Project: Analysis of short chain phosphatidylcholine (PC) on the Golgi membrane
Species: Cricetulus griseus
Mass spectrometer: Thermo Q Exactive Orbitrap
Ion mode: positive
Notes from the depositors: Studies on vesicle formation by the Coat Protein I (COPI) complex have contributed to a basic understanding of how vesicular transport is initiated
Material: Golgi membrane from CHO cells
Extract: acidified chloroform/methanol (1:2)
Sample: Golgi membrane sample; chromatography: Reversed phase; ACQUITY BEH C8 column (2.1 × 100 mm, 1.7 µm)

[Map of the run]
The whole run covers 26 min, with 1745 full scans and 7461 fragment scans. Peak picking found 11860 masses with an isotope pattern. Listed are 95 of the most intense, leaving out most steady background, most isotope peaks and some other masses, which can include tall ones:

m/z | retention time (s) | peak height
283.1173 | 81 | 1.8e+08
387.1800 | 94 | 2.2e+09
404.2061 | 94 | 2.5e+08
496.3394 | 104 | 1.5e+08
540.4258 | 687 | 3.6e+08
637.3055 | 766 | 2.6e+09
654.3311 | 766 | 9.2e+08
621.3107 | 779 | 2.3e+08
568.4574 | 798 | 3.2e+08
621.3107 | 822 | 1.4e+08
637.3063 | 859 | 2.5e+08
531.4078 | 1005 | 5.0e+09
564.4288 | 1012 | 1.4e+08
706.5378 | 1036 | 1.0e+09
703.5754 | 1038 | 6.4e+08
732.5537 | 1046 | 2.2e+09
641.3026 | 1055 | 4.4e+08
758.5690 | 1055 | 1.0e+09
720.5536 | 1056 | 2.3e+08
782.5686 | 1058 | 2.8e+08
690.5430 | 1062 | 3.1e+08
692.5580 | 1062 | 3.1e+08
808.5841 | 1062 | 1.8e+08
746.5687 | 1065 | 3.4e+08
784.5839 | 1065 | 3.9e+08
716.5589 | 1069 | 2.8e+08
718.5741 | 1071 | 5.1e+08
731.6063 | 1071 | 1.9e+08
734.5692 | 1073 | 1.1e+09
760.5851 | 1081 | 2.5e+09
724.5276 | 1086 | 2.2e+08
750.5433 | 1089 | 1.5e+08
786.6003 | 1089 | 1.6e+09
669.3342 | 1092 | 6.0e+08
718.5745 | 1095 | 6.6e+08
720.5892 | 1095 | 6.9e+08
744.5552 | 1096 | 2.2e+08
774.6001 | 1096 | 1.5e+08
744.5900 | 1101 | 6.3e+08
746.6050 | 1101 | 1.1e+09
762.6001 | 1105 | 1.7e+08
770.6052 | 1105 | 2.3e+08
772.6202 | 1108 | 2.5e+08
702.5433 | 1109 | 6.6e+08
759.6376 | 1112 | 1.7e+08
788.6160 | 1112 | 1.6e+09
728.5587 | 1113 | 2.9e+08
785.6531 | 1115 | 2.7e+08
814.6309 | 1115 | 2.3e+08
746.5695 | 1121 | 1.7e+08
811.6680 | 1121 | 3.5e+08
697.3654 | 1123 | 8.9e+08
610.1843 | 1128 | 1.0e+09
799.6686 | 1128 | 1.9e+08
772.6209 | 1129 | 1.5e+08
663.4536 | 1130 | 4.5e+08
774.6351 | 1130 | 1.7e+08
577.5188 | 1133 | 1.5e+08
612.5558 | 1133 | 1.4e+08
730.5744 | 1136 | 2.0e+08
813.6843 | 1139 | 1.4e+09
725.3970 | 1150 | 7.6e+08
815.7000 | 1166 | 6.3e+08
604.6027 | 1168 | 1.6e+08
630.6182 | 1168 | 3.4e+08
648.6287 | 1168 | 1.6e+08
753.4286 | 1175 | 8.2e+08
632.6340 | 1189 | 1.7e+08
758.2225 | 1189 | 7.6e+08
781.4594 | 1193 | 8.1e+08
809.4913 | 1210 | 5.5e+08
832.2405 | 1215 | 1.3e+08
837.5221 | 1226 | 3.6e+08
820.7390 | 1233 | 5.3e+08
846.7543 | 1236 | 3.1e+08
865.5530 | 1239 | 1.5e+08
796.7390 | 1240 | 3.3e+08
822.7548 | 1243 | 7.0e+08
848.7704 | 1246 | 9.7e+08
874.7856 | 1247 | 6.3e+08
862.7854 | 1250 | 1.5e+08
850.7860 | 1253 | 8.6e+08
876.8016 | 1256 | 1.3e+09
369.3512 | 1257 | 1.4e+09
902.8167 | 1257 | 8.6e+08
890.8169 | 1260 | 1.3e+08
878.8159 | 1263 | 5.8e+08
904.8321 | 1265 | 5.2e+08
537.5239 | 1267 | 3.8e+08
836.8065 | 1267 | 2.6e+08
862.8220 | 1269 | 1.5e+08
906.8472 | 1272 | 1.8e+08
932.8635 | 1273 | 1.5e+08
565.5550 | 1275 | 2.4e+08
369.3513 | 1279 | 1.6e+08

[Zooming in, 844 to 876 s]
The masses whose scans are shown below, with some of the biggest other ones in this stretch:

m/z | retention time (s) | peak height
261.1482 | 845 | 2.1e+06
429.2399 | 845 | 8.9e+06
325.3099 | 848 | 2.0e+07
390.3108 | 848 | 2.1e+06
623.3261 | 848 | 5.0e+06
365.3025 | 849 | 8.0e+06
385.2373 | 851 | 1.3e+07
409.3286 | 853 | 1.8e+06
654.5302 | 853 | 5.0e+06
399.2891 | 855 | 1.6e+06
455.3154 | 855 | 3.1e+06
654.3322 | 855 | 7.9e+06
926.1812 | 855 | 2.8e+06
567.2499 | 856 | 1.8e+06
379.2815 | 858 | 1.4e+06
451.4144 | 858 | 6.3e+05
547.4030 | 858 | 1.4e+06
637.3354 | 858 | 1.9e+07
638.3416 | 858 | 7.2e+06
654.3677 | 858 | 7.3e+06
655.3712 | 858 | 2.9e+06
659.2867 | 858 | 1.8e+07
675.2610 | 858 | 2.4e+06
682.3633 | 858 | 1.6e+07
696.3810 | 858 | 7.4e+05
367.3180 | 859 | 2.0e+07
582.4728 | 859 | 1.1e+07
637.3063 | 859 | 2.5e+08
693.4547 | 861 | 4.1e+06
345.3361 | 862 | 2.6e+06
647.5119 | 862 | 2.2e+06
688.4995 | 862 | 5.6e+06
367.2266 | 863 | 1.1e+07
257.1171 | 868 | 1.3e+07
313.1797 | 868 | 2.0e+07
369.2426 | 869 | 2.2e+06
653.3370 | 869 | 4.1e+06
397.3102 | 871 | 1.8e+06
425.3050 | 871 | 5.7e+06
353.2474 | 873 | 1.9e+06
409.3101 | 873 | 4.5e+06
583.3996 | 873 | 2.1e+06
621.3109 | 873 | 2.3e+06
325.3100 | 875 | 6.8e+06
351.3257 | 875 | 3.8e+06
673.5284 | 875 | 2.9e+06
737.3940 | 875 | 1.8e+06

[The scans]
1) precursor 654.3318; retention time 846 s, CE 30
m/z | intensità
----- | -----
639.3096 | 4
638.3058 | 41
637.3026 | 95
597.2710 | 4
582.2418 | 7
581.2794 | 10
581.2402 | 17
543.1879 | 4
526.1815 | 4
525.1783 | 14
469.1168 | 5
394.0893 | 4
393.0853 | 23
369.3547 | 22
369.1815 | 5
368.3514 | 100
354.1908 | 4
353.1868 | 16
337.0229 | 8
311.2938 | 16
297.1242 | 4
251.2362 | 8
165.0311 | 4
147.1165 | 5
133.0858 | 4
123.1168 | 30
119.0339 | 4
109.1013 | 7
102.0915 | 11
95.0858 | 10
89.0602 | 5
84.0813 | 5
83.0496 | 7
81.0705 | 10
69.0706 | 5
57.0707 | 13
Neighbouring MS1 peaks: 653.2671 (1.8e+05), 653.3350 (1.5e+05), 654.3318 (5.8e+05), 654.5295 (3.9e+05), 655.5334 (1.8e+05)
Tentative composition C33H54NO8P2+. This spectrum alone may not be enough to confirm it. The spectrum may be mixed.

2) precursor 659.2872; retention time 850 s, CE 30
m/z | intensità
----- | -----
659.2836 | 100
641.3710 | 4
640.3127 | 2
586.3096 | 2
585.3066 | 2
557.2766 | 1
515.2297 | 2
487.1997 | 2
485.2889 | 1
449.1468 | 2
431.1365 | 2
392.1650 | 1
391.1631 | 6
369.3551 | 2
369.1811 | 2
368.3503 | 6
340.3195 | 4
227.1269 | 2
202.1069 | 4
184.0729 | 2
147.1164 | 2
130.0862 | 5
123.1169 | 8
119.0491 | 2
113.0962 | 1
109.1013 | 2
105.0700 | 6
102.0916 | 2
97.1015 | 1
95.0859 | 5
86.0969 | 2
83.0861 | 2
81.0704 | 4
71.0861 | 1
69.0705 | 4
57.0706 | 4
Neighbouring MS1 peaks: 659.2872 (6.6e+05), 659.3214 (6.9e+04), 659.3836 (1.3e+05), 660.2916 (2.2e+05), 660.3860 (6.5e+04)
Elutes with scan 1, and together they fit one molecule, C33H50O8P2, as [M+NH4]+ there and [M+Na]+ here. Without that clue: By mass alone: 130.0862 C6H12NO2+, 113.0962 C7H13O+, 109.1013 C8H13+, 105.0700 C8H9+, 102.0916 C5H12NO+, 97.1015 C7H13+, 95.0859 C7H11+, 86.0969 C5H12N+, 83.0861 C6H11+, 81.0704 C6H9+, 71.0861 C5H11+, 69.0705 C5H9+, 57.0706 C4H9+.

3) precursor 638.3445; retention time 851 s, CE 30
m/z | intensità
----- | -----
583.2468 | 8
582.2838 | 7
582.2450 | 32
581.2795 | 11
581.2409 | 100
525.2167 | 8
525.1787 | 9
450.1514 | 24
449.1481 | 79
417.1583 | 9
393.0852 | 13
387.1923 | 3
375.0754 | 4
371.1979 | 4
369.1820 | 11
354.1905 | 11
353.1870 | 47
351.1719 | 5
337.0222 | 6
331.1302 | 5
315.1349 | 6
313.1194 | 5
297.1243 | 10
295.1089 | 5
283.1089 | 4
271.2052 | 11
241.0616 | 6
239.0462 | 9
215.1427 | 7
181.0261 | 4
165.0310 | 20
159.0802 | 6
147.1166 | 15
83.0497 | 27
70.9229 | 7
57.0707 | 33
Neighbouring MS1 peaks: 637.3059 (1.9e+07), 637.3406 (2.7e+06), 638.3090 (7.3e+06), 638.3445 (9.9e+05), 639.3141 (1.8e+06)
By mass alone: 147.1166 C11H15+, 83.0497 C5H7O+. The spectrum may be mixed.

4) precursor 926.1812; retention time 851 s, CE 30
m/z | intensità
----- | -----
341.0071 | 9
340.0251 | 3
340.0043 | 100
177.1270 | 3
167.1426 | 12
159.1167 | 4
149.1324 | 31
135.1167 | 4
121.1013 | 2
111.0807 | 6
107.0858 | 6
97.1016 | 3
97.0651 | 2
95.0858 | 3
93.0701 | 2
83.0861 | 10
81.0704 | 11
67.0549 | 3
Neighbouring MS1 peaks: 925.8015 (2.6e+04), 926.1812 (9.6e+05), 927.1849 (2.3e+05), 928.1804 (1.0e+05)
By mass alone: 149.1324 C11H17+, 111.0807 C7H11O+, 107.0858 C8H11+, 83.0861 C6H11+, 81.0704 C6H9+.

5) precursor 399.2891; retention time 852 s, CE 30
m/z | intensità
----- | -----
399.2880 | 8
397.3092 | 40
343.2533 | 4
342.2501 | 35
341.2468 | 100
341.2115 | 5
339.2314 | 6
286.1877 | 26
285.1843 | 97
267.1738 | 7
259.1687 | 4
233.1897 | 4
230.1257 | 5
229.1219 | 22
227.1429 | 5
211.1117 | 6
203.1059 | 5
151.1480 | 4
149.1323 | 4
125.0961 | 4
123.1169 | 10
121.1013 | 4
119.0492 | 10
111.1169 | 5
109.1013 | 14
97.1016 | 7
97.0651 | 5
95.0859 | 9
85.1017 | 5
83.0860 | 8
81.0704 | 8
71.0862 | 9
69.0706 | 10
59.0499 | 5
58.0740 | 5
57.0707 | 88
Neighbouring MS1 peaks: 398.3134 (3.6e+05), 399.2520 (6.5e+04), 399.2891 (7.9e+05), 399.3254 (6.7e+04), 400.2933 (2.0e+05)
Tentative composition C26H39O3+.

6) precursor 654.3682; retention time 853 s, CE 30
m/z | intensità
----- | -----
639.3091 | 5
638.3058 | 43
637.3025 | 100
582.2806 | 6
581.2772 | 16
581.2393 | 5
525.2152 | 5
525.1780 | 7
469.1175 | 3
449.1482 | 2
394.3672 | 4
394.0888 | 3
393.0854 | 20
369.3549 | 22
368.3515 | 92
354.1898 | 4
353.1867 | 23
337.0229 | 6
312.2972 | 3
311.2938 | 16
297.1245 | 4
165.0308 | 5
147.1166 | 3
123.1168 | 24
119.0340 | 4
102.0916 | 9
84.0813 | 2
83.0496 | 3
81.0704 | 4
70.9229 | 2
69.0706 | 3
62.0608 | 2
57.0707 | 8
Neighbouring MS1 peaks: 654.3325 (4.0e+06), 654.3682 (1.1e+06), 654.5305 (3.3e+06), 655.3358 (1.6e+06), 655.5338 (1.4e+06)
By mass alone: 102.0916 C5H12NO+. The spectrum may be mixed.

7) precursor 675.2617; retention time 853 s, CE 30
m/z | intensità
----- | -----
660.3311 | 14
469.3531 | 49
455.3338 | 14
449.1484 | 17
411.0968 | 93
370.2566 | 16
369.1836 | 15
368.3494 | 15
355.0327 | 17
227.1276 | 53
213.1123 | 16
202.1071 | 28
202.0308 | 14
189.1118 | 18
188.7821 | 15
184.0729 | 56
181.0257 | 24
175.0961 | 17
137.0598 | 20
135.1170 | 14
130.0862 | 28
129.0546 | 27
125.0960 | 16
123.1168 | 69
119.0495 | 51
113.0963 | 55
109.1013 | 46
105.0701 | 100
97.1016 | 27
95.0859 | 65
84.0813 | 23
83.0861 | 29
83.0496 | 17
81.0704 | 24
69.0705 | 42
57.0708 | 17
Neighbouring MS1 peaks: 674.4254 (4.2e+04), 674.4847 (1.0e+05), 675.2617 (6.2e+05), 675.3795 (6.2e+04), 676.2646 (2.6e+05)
Appears at about the same time as scan 1, and together they fit one molecule, C33H50O8P2, as [M+NH4]+ there and [M+K]+ here. From this scan alone: By mass alone: 135.1170 C10H15+, 130.0862 C6H12NO2+, 129.0546 C6H9O3+, 125.0960 C8H13O+, 113.0963 C7H13O+, 109.1013 C8H13+, 105.0701 C8H9+, 97.1016 C7H13+, 95.0859 C7H11+, 84.0813 C5H10N+, 83.0861 C6H11+, 83.0496 C5H7O+, 81.0704 C6H9+, 69.0705 C5H9+.

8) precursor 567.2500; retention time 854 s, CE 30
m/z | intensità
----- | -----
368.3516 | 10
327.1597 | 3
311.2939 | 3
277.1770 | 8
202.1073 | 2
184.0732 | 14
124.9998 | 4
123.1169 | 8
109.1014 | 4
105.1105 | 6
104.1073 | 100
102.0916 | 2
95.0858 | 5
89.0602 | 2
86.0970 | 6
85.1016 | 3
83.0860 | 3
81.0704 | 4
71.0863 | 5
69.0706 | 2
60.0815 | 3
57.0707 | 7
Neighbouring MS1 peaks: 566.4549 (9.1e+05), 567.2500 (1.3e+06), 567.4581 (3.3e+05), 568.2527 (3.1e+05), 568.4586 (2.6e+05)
By mass alone: 104.1073 C5H14NO+, 95.0858 C7H11+, 86.0970 C5H12N+, 71.0863 C5H11+. Formula candidates: C22H39N4O13+, score 0.43. The spectrum may be mixed.

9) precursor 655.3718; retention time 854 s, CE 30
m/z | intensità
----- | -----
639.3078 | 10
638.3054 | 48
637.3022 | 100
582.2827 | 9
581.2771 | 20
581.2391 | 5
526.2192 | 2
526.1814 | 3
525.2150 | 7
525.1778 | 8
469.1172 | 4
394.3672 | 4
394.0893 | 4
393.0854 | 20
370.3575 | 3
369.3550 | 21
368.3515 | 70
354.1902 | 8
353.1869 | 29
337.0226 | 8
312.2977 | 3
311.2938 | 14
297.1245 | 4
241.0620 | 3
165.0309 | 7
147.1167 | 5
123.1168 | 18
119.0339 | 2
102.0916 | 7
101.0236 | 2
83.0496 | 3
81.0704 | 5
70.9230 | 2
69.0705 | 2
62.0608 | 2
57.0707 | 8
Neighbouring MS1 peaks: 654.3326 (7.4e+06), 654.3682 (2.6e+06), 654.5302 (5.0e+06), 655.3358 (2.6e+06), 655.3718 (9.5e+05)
By mass alone: 102.0916 C5H12NO+. The spectrum may be mixed.

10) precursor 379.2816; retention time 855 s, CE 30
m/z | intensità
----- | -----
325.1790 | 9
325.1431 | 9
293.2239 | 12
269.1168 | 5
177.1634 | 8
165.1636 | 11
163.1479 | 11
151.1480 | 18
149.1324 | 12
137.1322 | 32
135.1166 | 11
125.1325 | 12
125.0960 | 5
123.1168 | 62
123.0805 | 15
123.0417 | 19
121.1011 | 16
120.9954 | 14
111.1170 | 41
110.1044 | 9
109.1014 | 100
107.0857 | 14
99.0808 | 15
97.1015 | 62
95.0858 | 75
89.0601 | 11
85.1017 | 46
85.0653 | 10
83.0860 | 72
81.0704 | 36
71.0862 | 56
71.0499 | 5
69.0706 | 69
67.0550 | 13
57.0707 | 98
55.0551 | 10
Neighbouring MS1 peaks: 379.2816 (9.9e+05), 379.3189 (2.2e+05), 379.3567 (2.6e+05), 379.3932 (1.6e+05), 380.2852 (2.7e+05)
C21H40NaO4+; most likely C21H40O4 as [M+Na]+. No structure assigned.
Assigned peaks: 55.0551 C4H7+ | 57.0707 C4H9+ | 67.0550 C5H7+ | 69.0706 C5H9+ | 71.0499 C4H7O+ | 71.0862 C5H11+ | 81.0704 C6H9+ | 83.0860 C6H11+ | 85.0653 C5H9O+ | 85.1017 C6H13+ | 95.0858 C7H11+ | 97.1015 C7H13+ | 99.0808 C6H11O+ | 107.0857 C8H11+ | 109.1014 C8H13+ | 111.1170 C8H15+ | 121.1011 C9H13+ | 123.0417 C5H8NaO2+ | 123.0805 C8H11O+ | 125.0960 C8H13O+ | 125.1325 C9H17+ | 135.1166 C10H15+ | 137.1322 C10H17+ | 149.1324 C11H17+ | 151.1480 C11H19+ | 163.1479 C12H19+ | 165.1636 C12H21+ | 177.1634 C13H21+

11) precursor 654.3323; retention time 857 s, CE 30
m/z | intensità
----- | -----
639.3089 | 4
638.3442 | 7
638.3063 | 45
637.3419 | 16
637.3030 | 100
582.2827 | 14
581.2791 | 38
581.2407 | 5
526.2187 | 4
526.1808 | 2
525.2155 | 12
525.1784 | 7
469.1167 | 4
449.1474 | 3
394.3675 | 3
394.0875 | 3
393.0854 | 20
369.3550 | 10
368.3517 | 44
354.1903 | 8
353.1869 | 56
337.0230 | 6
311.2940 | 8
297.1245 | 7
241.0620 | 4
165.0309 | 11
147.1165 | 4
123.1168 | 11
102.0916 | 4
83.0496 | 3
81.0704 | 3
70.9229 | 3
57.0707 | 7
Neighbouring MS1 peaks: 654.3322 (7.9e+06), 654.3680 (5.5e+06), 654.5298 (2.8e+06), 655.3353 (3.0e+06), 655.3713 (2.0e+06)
Tentative composition C33H54NO8P2+. This spectrum alone may not be enough to confirm it. The spectrum may be mixed.

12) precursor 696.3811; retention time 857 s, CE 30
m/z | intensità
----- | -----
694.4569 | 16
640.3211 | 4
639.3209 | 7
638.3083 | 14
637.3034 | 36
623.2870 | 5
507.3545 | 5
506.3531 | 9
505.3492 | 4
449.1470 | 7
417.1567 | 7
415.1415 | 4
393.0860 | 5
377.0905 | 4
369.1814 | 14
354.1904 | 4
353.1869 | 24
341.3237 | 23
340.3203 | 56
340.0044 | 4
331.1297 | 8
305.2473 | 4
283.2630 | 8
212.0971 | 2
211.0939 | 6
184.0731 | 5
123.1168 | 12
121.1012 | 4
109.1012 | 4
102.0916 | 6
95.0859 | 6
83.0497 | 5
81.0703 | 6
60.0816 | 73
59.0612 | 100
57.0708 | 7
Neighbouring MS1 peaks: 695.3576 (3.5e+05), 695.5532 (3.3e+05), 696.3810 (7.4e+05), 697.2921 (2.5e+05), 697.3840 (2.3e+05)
By mass alone: 102.0916 C5H12NO+, 95.0859 C7H11+, 81.0703 C6H9+.

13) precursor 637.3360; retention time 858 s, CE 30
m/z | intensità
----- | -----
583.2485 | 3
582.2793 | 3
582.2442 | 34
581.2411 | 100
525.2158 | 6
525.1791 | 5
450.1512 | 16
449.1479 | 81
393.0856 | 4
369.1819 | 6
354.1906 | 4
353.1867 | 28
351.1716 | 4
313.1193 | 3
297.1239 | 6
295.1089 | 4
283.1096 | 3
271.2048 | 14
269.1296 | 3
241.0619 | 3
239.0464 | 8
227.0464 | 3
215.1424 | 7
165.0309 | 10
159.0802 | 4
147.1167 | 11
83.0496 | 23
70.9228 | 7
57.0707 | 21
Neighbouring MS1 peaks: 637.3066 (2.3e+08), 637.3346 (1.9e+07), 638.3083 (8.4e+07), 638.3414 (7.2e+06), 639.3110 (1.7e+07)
By mass alone: 147.1167 C11H15+, 83.0496 C5H7O+. The spectrum may be mixed.

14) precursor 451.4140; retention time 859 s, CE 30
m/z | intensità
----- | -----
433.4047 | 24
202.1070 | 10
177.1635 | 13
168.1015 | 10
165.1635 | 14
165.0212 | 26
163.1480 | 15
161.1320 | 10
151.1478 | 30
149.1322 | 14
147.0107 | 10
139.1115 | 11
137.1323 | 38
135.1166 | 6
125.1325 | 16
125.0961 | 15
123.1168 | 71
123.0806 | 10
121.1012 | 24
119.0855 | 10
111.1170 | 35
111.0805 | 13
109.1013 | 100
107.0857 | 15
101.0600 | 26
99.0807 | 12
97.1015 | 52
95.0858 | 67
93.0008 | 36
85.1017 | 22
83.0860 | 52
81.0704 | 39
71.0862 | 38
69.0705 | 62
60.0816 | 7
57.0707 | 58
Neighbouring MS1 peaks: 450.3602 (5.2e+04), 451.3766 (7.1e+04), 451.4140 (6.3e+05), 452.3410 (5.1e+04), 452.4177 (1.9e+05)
Ion formula C29H55O3+; adduct and structure open.
Assigned peaks: 57.0707 C4H9+ | 69.0705 C5H9+ | 71.0862 C5H11+ | 81.0704 C6H9+ | 83.0860 C6H11+ | 85.1017 C6H13+ | 95.0858 C7H11+ | 97.1015 C7H13+ | 99.0807 C6H11O+ | 101.0600 C5H9O2+ | 107.0857 C8H11+ | 109.1013 C8H13+ | 111.0805 C7H11O+ | 111.1170 C8H15+ | 119.0855 C9H11+ | 121.1012 C9H13+ | 123.0806 C8H11O+ | 125.0961 C8H13O+ | 125.1325 C9H17+ | 135.1166 C10H15+ | 137.1323 C10H17+ | 139.1115 C9H15O+ | 149.1322 C11H17+ | 151.1478 C11H19+ | 161.1320 C12H17+ | 163.1480 C12H19+ | 165.1635 C12H21+ | 177.1635 C13H21+ | 433.4047 C29H53O2+

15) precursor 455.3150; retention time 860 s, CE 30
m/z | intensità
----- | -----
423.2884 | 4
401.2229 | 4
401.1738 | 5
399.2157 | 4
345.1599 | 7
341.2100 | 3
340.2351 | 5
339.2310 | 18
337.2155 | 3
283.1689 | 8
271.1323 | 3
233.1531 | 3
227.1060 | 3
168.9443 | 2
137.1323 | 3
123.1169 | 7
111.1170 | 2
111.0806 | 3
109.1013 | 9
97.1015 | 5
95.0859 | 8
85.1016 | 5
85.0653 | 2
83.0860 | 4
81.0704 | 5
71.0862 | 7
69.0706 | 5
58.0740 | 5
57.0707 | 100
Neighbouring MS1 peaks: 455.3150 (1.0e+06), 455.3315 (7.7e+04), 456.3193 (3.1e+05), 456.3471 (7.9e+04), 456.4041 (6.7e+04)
Tentative composition C29H43O4+.
Assigned peaks: 57.0707 C4H9+ | 69.0706 C5H9+ | 71.0862 C5H11+ | 81.0704 C6H9+ | 83.0860 C6H11+ | 85.1016 C6H13+ | 95.0859 C7H11+ | 97.1015 C7H13+ | 109.1013 C8H13+ | 283.1689 C19H23O2+

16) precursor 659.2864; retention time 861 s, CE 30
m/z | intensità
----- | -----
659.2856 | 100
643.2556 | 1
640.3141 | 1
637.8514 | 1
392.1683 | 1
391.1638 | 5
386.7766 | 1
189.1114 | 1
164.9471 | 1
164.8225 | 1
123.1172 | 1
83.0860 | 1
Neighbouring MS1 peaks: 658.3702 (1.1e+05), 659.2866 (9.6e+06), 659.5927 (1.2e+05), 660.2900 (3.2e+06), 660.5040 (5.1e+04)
This mass peaks at the same time as that of scan 1, and the two masses fit one molecule, C33H50O8P2, as [M+NH4]+ there and [M+Na]+ here. Without that clue: By mass alone: 83.0860 C6H11+.

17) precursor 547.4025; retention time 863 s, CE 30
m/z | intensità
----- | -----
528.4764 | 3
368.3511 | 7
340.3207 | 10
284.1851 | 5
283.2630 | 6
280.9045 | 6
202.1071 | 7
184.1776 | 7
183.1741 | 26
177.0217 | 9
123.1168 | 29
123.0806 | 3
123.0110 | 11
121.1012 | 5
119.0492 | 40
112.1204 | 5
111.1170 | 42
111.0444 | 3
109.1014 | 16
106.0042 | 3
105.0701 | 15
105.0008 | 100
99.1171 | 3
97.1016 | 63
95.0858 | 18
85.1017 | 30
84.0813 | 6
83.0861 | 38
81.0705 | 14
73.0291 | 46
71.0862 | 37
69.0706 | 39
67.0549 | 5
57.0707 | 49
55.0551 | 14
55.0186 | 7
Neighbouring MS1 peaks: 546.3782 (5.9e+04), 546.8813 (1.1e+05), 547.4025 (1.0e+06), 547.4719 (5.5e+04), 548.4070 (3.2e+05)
C30H59O6S+; most likely C30H58O6S as [M+H]+. No structure assigned.
Assigned peaks: 55.0186 C3H3O+ | 55.0551 C4H7+ | 57.0707 C4H9+ | 67.0549 C5H7+ | 69.0706 C5H9+ | 71.0862 C5H11+ | 73.0291 C3H5O2+ | 81.0705 C6H9+ | 83.0861 C6H11+ | 85.1017 C6H13+ | 95.0858 C7H11+ | 97.1016 C7H13+ | 105.0008 C3H5O2S+ | 105.0701 C8H9+ | 109.1014 C8H13+ | 111.1170 C8H15+ | 119.0492 C8H7O+ | 121.1012 C9H13+ | 123.0110 C3H7O3S+ | 177.0217 C6H9O4S+ | 183.1741 C12H23O+ | 283.2630 C18H35O2+
Chance of each structure for C30H58O6S [M+H]+: CCCCCCCCCCC(O)COC(=O)CCSCCC(=O)OCC(O)CCCCCCCCCC (in silico), p=0.08 | O=C(CCSCCC(=O)OCCCCCCCCCCCCO)OCCCCCCCCCCCCO (in silico), p=0.03 | not listed, p=0.89

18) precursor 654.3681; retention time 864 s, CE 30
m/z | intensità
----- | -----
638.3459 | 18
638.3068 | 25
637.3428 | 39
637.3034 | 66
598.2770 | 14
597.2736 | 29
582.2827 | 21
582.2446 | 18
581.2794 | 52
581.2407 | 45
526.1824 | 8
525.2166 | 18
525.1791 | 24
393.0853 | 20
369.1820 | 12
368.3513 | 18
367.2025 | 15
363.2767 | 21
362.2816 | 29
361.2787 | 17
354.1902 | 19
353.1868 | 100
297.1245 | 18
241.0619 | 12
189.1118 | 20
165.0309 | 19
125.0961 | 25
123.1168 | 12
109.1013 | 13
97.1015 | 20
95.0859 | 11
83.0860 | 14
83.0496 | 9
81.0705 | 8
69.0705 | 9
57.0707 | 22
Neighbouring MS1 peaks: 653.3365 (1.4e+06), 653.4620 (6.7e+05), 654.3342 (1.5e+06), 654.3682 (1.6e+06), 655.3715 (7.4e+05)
Precursor loses NH3 to 637.3428. By mass alone: 125.0961 C8H13O+, 109.1013 C8H13+, 97.1015 C7H13+, 95.0859 C7H11+, 83.0860 C6H11+, 83.0496 C5H7O+, 81.0705 C6H9+, 69.0705 C5H9+. The spectrum may be mixed.

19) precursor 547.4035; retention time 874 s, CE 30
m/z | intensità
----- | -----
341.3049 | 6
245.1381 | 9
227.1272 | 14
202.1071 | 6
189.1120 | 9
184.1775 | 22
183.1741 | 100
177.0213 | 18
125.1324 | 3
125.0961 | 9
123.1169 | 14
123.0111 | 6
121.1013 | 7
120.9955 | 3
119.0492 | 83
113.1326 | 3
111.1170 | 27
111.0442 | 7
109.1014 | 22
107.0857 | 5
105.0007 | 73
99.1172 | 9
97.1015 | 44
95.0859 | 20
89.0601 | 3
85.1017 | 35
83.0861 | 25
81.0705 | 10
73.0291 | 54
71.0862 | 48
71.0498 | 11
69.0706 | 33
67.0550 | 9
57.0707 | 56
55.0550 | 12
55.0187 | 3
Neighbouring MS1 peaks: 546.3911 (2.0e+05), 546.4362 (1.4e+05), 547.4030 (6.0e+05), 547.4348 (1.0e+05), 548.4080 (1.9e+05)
C30H59O6S+; most likely C30H58O6S as [M+H]+. No structure assigned.
Assigned peaks: 55.0550 C4H7+ | 57.0707 C4H9+ | 67.0550 C5H7+ | 69.0706 C5H9+ | 71.0498 C4H7O+ | 71.0862 C5H11+ | 73.0291 C3H5O2+ | 81.0705 C6H9+ | 83.0861 C6H11+ | 85.1017 C6H13+ | 95.0859 C7H11+ | 97.1015 C7H13+ | 99.1172 C7H15+ | 105.0007 C3H5O2S+ | 107.0857 C8H11+ | 109.1014 C8H13+ | 111.0442 C6H7O2+ | 111.1170 C8H15+ | 119.0492 C8H7O+ | 121.1013 C9H13+ | 123.0111 C3H7O3S+ | 125.0961 C8H13O+ | 177.0213 C6H9O4S+ | 183.1741 C12H23O+ | 189.1120 C9H17O4+ | 245.1381 C12H21O5+ | 341.3049 C21H41O3+
Chance of each structure for C30H58O6S [M+H]+: CCCCCCCCCCC(O)COC(=O)CCSCCC(=O)OCC(O)CCCCCCCCCC (in silico), p=0.08 | O=C(CCSCCC(=O)OCCCCCCCCCCCCO)OCCCCCCCCCCCCO (in silico), p=0.03 | not listed, p=0.89

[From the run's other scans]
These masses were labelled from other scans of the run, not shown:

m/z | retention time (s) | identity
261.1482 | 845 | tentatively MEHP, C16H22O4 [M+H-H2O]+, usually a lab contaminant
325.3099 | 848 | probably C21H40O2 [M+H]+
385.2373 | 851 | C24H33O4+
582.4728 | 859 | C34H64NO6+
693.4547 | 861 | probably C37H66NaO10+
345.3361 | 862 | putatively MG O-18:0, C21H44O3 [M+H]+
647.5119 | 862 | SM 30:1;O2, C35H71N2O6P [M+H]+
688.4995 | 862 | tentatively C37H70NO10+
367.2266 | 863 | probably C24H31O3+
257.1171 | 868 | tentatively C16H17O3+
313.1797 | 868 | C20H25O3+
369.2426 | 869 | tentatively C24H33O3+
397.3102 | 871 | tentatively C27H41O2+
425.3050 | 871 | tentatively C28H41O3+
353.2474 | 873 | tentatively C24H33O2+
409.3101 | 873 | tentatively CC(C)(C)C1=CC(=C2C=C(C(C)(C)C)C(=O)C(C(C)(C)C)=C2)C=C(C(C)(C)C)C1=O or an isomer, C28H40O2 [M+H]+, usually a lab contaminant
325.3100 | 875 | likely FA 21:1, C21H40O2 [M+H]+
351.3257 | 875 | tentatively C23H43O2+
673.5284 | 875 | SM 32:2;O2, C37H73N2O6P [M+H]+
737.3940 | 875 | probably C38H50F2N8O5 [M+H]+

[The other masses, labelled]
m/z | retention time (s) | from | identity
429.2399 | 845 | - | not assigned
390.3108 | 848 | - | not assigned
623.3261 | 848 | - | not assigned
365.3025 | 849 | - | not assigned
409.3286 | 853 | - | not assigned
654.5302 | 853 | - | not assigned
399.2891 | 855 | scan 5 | tentatively C26H39O3+
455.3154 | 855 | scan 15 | tentatively C29H43O4+
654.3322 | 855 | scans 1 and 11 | tentatively C33H54NO8P2+ (the spectrum may be mixed), which with 659.2867 and 675.2610 fits [M+NH4]+ of C33H50O8P2
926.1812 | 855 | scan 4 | not assigned
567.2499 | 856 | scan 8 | not assigned
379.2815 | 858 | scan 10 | probably C21H40O4 [M+Na]+
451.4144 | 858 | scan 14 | C29H55O3+
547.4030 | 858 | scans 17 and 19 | probably C30H58O6S [M+H]+
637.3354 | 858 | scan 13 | not assigned
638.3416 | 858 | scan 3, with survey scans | probably an isotope peak of 637.3354
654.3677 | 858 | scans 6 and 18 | not assigned
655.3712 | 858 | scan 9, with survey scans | probably an isotope peak of 654.3677
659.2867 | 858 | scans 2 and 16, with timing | probably [M+Na]+ of the molecule that gives 654.3322 (tentatively C33H50O8P2)
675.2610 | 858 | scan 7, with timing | probably [M+K]+ of the molecule that gives 654.3322 (tentatively C33H50O8P2)
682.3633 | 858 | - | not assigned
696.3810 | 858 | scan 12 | not assigned
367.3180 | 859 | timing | probably [M+Na]+ of the molecule that gives 345.3361 (putatively MG O-18:0)
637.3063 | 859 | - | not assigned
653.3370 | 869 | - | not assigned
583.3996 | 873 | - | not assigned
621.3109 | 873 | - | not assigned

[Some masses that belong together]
- At 855 s, 3 masses probably come from one molecule, C33H50O8P2: 654.3322 [M+NH4]+, 659.2867 [M+Na]+ and 675.2610 [M+K]+.
- At 862 s, 2 masses probably come from one molecule, putatively MG O-18:0 (C21H44O3): 345.3361 [M+H]+ and 367.3180 [M+Na]+.